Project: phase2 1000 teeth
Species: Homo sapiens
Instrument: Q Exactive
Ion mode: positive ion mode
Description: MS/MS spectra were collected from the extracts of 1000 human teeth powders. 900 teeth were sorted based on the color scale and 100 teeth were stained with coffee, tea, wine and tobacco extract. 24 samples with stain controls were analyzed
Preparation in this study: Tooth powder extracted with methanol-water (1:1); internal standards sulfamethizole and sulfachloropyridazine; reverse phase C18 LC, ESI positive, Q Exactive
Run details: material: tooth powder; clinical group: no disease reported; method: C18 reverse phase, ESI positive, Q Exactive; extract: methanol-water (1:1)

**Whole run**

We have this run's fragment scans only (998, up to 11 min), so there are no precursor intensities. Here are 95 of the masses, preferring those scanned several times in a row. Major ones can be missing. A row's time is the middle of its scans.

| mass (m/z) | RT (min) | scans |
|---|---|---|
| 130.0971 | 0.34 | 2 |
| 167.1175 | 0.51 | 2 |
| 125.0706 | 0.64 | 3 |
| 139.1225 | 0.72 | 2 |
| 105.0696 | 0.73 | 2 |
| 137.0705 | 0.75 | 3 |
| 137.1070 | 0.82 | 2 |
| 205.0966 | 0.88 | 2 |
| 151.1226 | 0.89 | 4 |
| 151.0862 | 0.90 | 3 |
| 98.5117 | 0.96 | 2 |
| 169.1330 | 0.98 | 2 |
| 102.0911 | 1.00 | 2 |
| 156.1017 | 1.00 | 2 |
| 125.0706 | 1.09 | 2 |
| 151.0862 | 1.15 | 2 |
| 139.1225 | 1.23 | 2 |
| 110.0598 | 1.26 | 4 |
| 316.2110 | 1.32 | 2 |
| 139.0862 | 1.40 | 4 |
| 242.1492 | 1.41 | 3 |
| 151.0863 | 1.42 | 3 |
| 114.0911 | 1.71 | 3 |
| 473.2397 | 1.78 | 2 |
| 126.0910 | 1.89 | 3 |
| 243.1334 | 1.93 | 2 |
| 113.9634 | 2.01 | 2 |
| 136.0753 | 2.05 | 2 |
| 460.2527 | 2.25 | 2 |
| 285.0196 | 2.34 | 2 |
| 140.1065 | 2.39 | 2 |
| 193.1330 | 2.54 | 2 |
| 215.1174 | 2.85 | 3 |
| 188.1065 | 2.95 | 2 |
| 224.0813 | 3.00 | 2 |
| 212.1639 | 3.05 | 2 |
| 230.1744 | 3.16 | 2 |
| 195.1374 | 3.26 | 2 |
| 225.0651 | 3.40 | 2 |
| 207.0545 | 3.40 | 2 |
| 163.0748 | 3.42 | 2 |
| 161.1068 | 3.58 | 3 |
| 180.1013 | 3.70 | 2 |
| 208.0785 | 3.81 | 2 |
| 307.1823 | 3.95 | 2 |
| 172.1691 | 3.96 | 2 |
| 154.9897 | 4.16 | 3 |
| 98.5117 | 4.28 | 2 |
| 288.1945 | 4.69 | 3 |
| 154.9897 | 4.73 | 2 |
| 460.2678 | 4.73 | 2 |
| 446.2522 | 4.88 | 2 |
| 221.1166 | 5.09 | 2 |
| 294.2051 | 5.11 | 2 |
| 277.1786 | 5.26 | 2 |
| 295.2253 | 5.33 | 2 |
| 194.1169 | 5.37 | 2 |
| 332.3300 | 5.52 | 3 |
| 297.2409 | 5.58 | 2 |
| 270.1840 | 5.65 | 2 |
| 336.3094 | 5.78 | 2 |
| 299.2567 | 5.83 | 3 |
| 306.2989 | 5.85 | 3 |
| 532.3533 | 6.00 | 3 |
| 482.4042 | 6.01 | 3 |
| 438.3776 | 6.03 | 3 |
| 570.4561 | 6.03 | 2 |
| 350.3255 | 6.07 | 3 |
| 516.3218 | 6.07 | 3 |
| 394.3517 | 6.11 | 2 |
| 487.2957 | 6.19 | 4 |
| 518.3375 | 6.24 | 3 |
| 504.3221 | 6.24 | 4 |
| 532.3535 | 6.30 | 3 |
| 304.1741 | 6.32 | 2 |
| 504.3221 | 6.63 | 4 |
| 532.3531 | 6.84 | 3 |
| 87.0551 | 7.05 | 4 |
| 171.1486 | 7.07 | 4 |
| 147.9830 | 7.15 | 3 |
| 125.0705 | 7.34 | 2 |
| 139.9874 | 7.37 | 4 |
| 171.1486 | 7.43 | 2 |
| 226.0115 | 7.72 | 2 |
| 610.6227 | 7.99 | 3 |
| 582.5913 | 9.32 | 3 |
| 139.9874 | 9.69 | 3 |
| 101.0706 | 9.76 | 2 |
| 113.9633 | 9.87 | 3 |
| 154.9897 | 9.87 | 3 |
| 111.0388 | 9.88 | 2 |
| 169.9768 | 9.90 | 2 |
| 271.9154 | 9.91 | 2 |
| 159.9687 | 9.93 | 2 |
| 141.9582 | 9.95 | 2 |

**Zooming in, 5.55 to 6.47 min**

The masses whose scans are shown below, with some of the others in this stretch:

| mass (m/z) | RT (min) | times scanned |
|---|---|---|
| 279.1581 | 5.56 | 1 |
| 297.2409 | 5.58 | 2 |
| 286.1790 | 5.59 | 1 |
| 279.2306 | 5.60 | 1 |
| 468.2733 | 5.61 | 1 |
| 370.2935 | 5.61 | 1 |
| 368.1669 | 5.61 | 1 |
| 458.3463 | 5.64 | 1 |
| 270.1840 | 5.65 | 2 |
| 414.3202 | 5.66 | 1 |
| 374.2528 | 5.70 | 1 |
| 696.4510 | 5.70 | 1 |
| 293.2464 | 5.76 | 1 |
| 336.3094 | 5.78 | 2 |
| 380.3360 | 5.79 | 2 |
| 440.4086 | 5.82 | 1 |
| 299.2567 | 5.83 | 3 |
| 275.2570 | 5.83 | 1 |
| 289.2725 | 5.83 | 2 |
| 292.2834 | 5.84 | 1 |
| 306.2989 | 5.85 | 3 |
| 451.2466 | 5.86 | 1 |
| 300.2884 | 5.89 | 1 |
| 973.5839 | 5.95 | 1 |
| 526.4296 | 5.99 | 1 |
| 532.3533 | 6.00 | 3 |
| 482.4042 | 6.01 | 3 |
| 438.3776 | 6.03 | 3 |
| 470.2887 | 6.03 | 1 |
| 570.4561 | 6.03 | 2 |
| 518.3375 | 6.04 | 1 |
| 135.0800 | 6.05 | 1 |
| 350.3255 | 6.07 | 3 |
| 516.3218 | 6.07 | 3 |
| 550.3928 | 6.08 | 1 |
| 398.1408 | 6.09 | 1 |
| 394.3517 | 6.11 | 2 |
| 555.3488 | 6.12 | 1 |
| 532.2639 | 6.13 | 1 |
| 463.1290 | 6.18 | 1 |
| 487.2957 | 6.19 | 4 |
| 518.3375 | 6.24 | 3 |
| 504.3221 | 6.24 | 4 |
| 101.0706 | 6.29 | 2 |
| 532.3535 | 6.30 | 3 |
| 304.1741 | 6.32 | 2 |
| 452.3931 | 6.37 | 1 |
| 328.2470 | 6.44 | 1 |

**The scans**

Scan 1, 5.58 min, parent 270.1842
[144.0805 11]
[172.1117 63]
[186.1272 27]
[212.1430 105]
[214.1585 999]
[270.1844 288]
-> Likely formula C18H23NO ([M+H]+, ion C18H24NO+). Confidence 0.88.
Fragment ions: m/z 270.1844 C18H24NO+ (precursor); m/z 214.1585 C15H20N+ loss of C3H4O; m/z 212.1430 C15H18N+ loss of C3H6O; m/z 172.1117 C12H14N+ loss of C6H10O

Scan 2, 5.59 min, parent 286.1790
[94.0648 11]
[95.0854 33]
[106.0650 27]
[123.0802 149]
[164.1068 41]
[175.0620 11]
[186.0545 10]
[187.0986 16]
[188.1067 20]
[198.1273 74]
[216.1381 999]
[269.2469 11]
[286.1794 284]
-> Best ion formula, uncertain: C18H24NO2+. Confidence 0.85.
Fragment ions: m/z 286.1794 C18H24NO2+ (precursor); m/z 216.1381 C14H18NO+ loss of C4H6O; m/z 198.1273 C14H16N+ loss of C4H8O2; m/z 164.1068 C10H14NO+ loss of C8H10O; m/z 123.0802 C8H11O+ loss of C10H13NO

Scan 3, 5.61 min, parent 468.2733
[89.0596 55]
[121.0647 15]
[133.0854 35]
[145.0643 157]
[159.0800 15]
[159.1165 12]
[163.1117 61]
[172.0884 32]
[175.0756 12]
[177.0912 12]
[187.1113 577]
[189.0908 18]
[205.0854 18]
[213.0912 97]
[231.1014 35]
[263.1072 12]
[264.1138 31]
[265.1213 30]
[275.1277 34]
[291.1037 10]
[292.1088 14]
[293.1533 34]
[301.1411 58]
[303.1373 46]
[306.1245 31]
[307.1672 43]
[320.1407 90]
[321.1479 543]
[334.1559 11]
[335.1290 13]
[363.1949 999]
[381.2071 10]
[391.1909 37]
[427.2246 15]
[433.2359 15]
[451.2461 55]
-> Likely formula C28H34O5 ([M+NH4]+, ion C28H38NO5+). Confidence 0.96.
Fragment ions: m/z 451.2461 C28H35O5+ loss of NH3; m/z 363.1949 C24H27O3+ loss of C4H11NO2; m/z 321.1479 C21H21O3+ loss of C7H17NO2; m/z 307.1672 C21H23O2+ loss of C7H15NO3; m/z 213.0912 C14H13O2+; m/z 187.1113 C13H15O+; m/z 163.1117 C11H15O+; m/z 145.0643 C10H9O+

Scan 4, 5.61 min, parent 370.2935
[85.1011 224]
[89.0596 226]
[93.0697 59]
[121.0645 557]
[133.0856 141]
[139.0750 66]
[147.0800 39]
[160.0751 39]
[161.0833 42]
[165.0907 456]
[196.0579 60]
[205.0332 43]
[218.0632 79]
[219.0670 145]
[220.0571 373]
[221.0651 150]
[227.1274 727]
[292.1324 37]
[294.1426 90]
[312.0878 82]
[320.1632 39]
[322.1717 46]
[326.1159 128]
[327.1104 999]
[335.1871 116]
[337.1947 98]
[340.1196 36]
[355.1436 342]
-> Likely formula C21H36O4 ([M+NH4]+, ion C21H40NO4+). Confidence 0.98.
Fragment ions: m/z 227.1274 C12H19O4+ loss of C9H21N; m/z 165.0907 C10H13O2+; m/z 139.0750 C8H11O2+; m/z 121.0645 C8H9O+; m/z 93.0697 C7H9+; m/z 85.1011 C6H13+

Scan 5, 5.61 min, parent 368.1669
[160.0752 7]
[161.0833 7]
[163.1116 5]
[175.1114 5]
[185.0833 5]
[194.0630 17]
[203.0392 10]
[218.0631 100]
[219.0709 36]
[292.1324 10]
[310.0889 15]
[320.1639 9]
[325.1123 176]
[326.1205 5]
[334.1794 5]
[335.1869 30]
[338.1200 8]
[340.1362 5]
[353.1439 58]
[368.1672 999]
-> Likely formula C22H25NO2S ([M+H]+, ion C22H26NO2S+). Confidence 0.81.
Fragment ions: m/z 368.1672 C22H26NO2S+ (precursor); m/z 353.1439 C21H23NO2S+•; m/z 338.1200 C20H20NO2S+ loss of C2H6; m/z 335.1869 C22H25NO2+•; m/z 325.1123 C19H19NO2S+•; m/z 320.1639 C21H22NO2+ loss of CH4S; m/z 310.0889 C18H16NO2S+ loss of C4H10; m/z 292.1324 C19H18NO2+ loss of C3H8S; m/z 219.0709 C12H13NOS+•; m/z 218.0631 C12H12NOS+ loss of C10H14O; m/z 194.0630 C10H12NOS+ loss of C12H14O

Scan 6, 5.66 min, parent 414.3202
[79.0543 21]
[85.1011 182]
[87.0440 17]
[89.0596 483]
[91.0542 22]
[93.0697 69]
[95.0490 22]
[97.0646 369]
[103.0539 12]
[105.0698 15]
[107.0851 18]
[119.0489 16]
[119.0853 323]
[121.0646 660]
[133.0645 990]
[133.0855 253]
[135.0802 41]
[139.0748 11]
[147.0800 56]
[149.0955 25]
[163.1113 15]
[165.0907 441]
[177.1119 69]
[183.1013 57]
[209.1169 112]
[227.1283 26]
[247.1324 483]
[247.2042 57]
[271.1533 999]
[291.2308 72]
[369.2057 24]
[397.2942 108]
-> The ion is C23H44NO5+. Confidence 1.00.
Fragment ions: m/z 397.2942 C23H41O5+ loss of NH3; m/z 271.1533 C14H23O5+ loss of C9H21N; m/z 209.1169 C12H17O3+; m/z 183.1013 C10H15O3+; m/z 165.0907 C10H13O2+; m/z 147.0800 C10H11O+; m/z 135.0802 C9H11O+; m/z 133.0645 C9H9O+; m/z 121.0646 C8H9O+; m/z 119.0853 C9H11+; m/z 97.0646 C6H9O+; m/z 93.0697 C7H9+; m/z 85.1011 C6H13+

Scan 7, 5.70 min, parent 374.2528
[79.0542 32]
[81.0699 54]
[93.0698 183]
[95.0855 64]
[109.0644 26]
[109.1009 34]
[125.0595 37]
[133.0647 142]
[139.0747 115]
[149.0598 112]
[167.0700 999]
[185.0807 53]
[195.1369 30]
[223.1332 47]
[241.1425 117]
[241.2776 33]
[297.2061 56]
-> Likely formula C19H32O6 ([M+NH4]+, ion C19H36NO6+). Confidence 0.92.
Fragment ions: m/z 297.2061 C17H29O4+ loss of C2H7NO2; m/z 241.1425 C13H21O4+ loss of C6H15NO2; m/z 185.0807 C9H13O4+ loss of C10H23NO2; m/z 167.0700 C9H11O3+; m/z 149.0598 C9H9O2+; m/z 139.0747 C8H11O2+; m/z 133.0647 C9H9O+; m/z 95.0855 C7H11+; m/z 93.0698 C7H9+; m/z 81.0699 C6H9+

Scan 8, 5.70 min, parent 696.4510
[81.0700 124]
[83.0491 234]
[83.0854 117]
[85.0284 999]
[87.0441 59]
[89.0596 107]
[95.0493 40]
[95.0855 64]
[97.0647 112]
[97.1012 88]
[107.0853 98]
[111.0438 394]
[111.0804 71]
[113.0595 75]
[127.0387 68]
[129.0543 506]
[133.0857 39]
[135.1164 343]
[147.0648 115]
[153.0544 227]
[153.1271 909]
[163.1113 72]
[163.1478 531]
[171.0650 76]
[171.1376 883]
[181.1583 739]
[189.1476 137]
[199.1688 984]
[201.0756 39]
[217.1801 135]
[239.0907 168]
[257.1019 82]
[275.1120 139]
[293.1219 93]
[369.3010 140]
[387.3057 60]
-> [M+NH4]+ of C34H62O13; a weak lead is CCCCCCCCCC(CC(=O)OC(CCCCCCC)CC(=O)O)OC1OC(C)C(O)C(O)C1OC1OC(C)C(O)C(O)C1O or something close to it. Confidence 0.52.
Fragment ions: m/z 369.3010 C25H39NO+•; m/z 293.1219 C12H21O8+; m/z 275.1120 C12H19O7+; m/z 257.1019 C12H17O6+; m/z 239.0907 C12H15O5+; m/z 217.1801 C12H25O3+; m/z 199.1688 C12H23O2+; m/z 189.1476 C10H21O3+; m/z 181.1583 C12H21O+; m/z 171.1376 C10H19O2+; m/z 171.0650 C8H11O4+; m/z 163.1478 C12H19+; m/z 163.1113 C11H15O+; m/z 153.1271 C10H17O+; m/z 153.0544 C8H9O3+; m/z 147.0648 C6H11O4+; m/z 135.1164 C10H15+; m/z 129.0543 C6H9O3+; m/z 127.0387 C6H7O3+; m/z 113.0595 C6H9O2+; m/z 111.0804 C7H11O+; m/z 111.0438 C6H7O2+; m/z 107.0853 C8H11+; m/z 97.1012 C7H13+; m/z 97.0647 C6H9O+; m/z 95.0855 C7H11+; m/z 95.0493 C6H7O+; m/z 89.0596 C4H9O2+; m/z 87.0441 C4H7O2+; m/z 85.0284 C4H5O2+; m/z 83.0854 C6H11+; m/z 83.0491 C5H7O+; m/z 81.0700 C6H9+
Structure candidates for C34H62O13 [M+NH4]+, most likely first: CCCCCCCCCC(CC(=O)OC(CCCCCCC)CC(=O)O)OC1OC(C)C(O)C(O)C1OC1OC(C)C(O)C(O)C1O: 0.07; CCCCCCCCCC(CC(=O)O)OC(=O)CC(CCCCCCC)OC1OC(C)C(O)C(O)C1OC1OC(C)C(O)C(O)C1O: 0.05; other: 0.88

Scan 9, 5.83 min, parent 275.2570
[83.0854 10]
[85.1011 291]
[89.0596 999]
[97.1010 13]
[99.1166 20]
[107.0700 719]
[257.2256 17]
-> The ion is C16H35O3+. Confidence 1.00.
Fragment ions: m/z 107.0700 C4H11O3+ loss of C12H24; m/z 85.1011 C6H13+ loss of C10H22O3

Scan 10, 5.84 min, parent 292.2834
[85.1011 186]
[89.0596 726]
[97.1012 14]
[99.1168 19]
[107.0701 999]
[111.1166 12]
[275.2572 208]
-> [M+NH4]+ of C16H34O3; a weak lead is 2-(2-dodecoxyethoxy)ethanol, CCCCCCCCCCCCOCCOCCO or something close to it. Confidence 0.54. Likely class: Organooxygen compounds.
Fragment ions: m/z 275.2572 C16H35O3+ loss of NH3; m/z 107.0701 C4H11O3+ loss of C12H27N; m/z 85.1011 C6H13+

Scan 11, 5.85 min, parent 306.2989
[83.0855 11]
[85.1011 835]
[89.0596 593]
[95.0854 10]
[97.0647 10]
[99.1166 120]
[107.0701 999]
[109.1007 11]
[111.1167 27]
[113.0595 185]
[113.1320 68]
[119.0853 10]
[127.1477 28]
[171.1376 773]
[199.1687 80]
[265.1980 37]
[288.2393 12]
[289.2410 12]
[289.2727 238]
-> Likely formula C17H36O3 ([M+NH4]+, ion C17H40NO3+). Confidence 0.90.
Fragment ions: m/z 289.2727 C17H37O3+ loss of NH3; m/z 113.1320 C8H17+; m/z 107.0701 C4H11O3+ loss of C13H29N; m/z 99.1166 C7H15+; m/z 85.1011 C6H13+
Structure candidates for C17H36O3 [M+NH4]+, most likely first: 2-(2-tridecoxyethoxy)ethanol, CCCCCCCCCCCCCOCCOCCO: 0.16; 2-[2-(11-methyldodecoxy)ethoxy]ethanol, CC(C)CCCCCCCCCCOCCOCCO: 0.08; CCC(C)CCCCCCCCCOCCOCCO (in silico): 0.03; other: 0.73

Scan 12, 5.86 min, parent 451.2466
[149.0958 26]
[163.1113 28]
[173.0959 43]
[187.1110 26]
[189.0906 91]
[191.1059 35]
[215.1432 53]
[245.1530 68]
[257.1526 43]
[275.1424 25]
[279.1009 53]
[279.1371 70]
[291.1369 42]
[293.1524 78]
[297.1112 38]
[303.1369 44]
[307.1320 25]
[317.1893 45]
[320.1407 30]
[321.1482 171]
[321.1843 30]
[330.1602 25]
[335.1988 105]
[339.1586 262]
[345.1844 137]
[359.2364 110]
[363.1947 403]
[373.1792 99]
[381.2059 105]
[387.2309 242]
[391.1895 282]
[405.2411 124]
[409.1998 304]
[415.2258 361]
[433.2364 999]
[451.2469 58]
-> The ion is C28H35O5+. Confidence 0.98.
Fragment ions: m/z 451.2469 C28H35O5+ (precursor); m/z 433.2364 C28H33O4+ loss of H2O; m/z 415.2258 C28H31O3+ loss of 2 H2O; m/z 409.1998 C25H29O5+ loss of C3H6; m/z 405.2411 C27H33O3+ loss of CH2O2; m/z 391.1895 C25H27O4+ loss of C3H8O; m/z 387.2309 C27H31O2+ loss of CH2O2 + H2O; m/z 381.2059 C24H29O4+ loss of C4H6O; m/z 373.1792 C25H25O3+; m/z 363.1947 C24H27O3+ loss of C4H8O2; m/z 359.2364 C26H31O+ loss of C2H4O4; m/z 345.1844 C24H25O2+ loss of C4H10O3; m/z 339.1586 C21H23O4+ loss of C7H12O; m/z 335.1988 C23H27O2+ loss of C5H8O3; m/z 321.1482 C21H21O3+ loss of C7H14O2; m/z 317.1893 C23H25O+ loss of C5H10O4; m/z 303.1369 C21H19O2+ loss of C7H16O3; m/z 293.1524 C20H21O2+ loss of C8H14O3; m/z 291.1369 C20H19O2+ loss of C8H16O3; m/z 279.1371 C19H19O2+ loss of C9H16O3; m/z 279.1009 C18H15O3+ loss of C10H20O2; m/z 257.1526 C17H21O2+ loss of C11H14O3; m/z 245.1530 C16H21O2+; m/z 215.1432 C15H19O+; m/z 189.0906 C12H13O2+; m/z 173.0959 C12H13O+

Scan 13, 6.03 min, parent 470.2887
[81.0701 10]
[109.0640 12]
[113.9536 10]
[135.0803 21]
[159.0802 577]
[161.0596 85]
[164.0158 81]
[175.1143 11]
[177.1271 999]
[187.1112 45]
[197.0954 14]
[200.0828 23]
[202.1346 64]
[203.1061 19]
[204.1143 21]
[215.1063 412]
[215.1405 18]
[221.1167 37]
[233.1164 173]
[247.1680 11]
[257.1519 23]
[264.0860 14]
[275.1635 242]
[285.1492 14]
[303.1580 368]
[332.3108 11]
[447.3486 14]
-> Best ion formula, uncertain: C28H40NO5+. Confidence 0.83.
Fragment ions: m/z 303.1580 C18H23O4+ loss of C10H17NO; m/z 275.1635 C17H23O3+ loss of C11H17NO2; m/z 233.1164 C14H17O3+; m/z 215.1063 C14H15O2+; m/z 187.1112 C13H15O+; m/z 177.1271 C12H17O+; m/z 161.0596 C10H9O2+; m/z 159.0802 C11H11O+

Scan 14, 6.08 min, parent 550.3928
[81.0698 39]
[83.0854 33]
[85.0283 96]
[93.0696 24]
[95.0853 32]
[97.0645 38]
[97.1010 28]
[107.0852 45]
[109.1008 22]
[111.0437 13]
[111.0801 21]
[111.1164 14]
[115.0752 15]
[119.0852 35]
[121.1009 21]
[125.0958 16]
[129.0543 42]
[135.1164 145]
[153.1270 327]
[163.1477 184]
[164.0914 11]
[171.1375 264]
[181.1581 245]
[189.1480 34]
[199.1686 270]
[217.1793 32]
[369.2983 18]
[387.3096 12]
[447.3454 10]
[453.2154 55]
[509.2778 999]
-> Low-mass fragments fit 171.1375 C10H19O2+, 163.1477 C12H19+, 153.1270 C10H17O+, 135.1164 C10H15+, 85.0283 C4H5O2+.

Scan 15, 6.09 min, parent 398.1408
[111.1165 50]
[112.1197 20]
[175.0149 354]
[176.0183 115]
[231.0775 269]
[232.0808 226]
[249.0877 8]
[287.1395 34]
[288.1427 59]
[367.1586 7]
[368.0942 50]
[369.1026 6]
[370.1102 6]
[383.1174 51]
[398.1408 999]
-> Candidate ion formulas, none certain: C16H25NNaO9+ 0.59. Top candidate: [M+Na]+ of C16H25NO9. Under C16H25NNaO9+: assigned ions: 368.0942 C14H19NNaO9+, 288.1427 C13H22NO6+, 232.0808 C9H14NO6+, 111.1165 C8H15+.

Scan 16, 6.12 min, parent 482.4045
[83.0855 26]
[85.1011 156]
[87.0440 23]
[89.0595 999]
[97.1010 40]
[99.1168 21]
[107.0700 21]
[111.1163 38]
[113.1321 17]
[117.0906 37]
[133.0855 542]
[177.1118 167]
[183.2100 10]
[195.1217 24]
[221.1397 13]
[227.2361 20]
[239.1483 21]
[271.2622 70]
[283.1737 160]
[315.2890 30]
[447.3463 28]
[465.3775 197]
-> Likely formula C25H52O7 ([M+NH4]+, ion C25H56NO7+). Confidence 0.99.
Fragment ions: m/z 465.3775 C25H53O7+ loss of NH3; m/z 283.1737 C12H27O7+ loss of C13H29N; m/z 97.1010 C7H13+; m/z 85.1011 C6H13+

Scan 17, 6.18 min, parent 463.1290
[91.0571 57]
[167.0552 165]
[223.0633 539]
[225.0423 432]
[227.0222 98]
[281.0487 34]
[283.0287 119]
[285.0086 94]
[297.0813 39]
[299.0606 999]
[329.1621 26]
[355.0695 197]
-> Likely siloxane background ion. Confidence 0.92.

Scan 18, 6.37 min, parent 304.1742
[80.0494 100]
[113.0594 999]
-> The ion is C14H26NO6+. Confidence 0.96.
Fragment ions: m/z 113.0594 C6H9O2+ loss of C8H17NO4; m/z 80.0494 C5H6N+

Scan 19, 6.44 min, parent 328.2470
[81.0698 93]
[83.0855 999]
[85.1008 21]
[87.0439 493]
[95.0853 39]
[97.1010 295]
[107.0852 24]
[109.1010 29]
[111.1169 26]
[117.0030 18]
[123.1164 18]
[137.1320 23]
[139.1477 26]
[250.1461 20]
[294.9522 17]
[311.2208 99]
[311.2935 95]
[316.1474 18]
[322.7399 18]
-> The ion is C18H34NO4+. Confidence 1.00.
Fragment ions: m/z 311.2208 C18H31O4+ loss of NH3; m/z 97.1010 C7H13+; m/z 87.0439 C4H7O2+; m/z 83.0855 C6H11+; m/z 81.0698 C6H9+

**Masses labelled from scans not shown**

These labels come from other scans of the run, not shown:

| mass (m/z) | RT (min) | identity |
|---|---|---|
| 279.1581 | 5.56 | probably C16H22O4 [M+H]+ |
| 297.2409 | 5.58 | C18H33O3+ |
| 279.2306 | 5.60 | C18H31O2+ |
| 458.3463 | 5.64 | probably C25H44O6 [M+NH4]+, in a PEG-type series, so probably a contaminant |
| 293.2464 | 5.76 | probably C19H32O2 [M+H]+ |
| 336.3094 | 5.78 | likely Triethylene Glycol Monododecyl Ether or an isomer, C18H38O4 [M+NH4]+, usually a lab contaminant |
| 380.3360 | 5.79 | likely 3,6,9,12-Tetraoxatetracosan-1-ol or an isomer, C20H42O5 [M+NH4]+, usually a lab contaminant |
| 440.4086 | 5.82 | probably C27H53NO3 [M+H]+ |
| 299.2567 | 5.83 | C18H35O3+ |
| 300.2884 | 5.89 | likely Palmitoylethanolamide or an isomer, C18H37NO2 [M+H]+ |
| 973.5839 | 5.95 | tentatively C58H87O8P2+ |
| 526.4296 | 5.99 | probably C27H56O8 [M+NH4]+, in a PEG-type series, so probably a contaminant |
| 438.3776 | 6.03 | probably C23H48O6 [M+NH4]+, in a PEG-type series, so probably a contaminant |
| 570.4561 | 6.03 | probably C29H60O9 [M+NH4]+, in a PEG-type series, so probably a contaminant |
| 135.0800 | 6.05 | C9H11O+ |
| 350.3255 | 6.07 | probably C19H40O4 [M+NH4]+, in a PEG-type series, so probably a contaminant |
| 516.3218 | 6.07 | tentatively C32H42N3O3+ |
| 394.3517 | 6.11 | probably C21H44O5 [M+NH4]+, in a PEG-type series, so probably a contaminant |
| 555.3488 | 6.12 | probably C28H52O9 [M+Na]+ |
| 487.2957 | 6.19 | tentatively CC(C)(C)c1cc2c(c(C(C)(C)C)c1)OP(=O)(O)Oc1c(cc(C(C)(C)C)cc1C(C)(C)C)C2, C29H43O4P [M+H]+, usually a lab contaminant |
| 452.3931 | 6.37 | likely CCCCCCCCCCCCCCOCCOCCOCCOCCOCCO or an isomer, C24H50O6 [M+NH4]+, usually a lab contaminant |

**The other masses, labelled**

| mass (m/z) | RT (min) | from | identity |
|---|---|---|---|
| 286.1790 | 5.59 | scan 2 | tentatively C18H24NO2+ |
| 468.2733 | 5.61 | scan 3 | probably C28H34O5 [M+NH4]+ |
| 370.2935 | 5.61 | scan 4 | probably C21H36O4 [M+NH4]+, in a PEG-type series, so probably a contaminant |
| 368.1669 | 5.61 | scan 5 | probably C22H25NO2S [M+H]+ |
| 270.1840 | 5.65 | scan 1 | probably C18H23NO [M+H]+ |
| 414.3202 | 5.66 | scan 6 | C23H44NO5+, in a PEG-type series, so probably a contaminant |
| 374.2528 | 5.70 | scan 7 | probably C19H32O6 [M+NH4]+ |
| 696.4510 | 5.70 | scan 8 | tentatively CCCCCCCCCC(CC(=O)OC(CCCCCCC)CC(=O)O)OC1OC(C)C(O)C(O)C1OC1OC(C)C(O)C(O)C1O or an isomer, C34H62O13 [M+NH4]+ |
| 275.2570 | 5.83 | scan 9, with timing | probably [M+H]+ of the molecule that gives 292.2834 (tentatively 2-(2-dodecoxyethoxy)ethanol or an isomer), usually a lab contaminant |
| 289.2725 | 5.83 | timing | probably [M+H]+ of the molecule that gives 306.2989 (C17H36O3), in a PEG-type series, so probably a contaminant |
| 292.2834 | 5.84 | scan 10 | tentatively 2-(2-dodecoxyethoxy)ethanol or an isomer, C16H34O3 [M+NH4]+, usually a lab contaminant |
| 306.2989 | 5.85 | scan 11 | probably C17H36O3 [M+NH4]+, in a PEG-type series, so probably a contaminant |
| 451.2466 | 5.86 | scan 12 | C28H35O5+ |
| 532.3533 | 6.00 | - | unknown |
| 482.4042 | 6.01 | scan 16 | probably C25H52O7 [M+NH4]+, in a PEG-type series, so probably a contaminant |
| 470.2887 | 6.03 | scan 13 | tentatively C28H40NO5+ |
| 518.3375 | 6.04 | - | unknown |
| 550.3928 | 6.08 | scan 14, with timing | probably [M+NH4]+ of the molecule that gives 555.3488 (C28H52O9) |
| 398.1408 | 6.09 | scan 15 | unknown |
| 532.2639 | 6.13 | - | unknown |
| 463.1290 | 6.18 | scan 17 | probably a siloxane background ion |
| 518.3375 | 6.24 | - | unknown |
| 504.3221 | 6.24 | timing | probably [M+NH4]+ of the molecule that gives 487.2957 (C29H43O4P), usually a lab contaminant |
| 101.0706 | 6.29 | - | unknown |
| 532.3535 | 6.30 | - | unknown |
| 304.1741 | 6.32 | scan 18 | C14H26NO6+ |
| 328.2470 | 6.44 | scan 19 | C18H34NO4+ |

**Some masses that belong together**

- At 5.84 min, 2 masses probably come from one molecule, tentatively 2-(2-dodecoxyethoxy)ethanol or an isomer (C16H34O3), usually a lab contaminant: 292.2834 [M+NH4]+ and 275.2570 [M+H]+.
- At 5.85 min, 2 masses probably come from one molecule, C17H36O3, in a PEG-type series, so probably a contaminant: 306.2989 [M+NH4]+ and 289.2725 [M+H]+.
- At 6.12 min, 2 masses probably come from one molecule, C28H52O9: 555.3488 [M+Na]+ and 550.3928 [M+NH4]+.
- At 6.19 min, 2 masses probably come from one molecule, tentatively CC(C)(C)c1cc2c(c(C(C)(C)C)c1)OP(=O)(O)Oc1c(cc(C(C)(C)C)cc1C(C)(C)C)C2 (C29H43O4P), usually a lab contaminant: 487.2957 [M+H]+ and 504.3221 [M+NH4]+.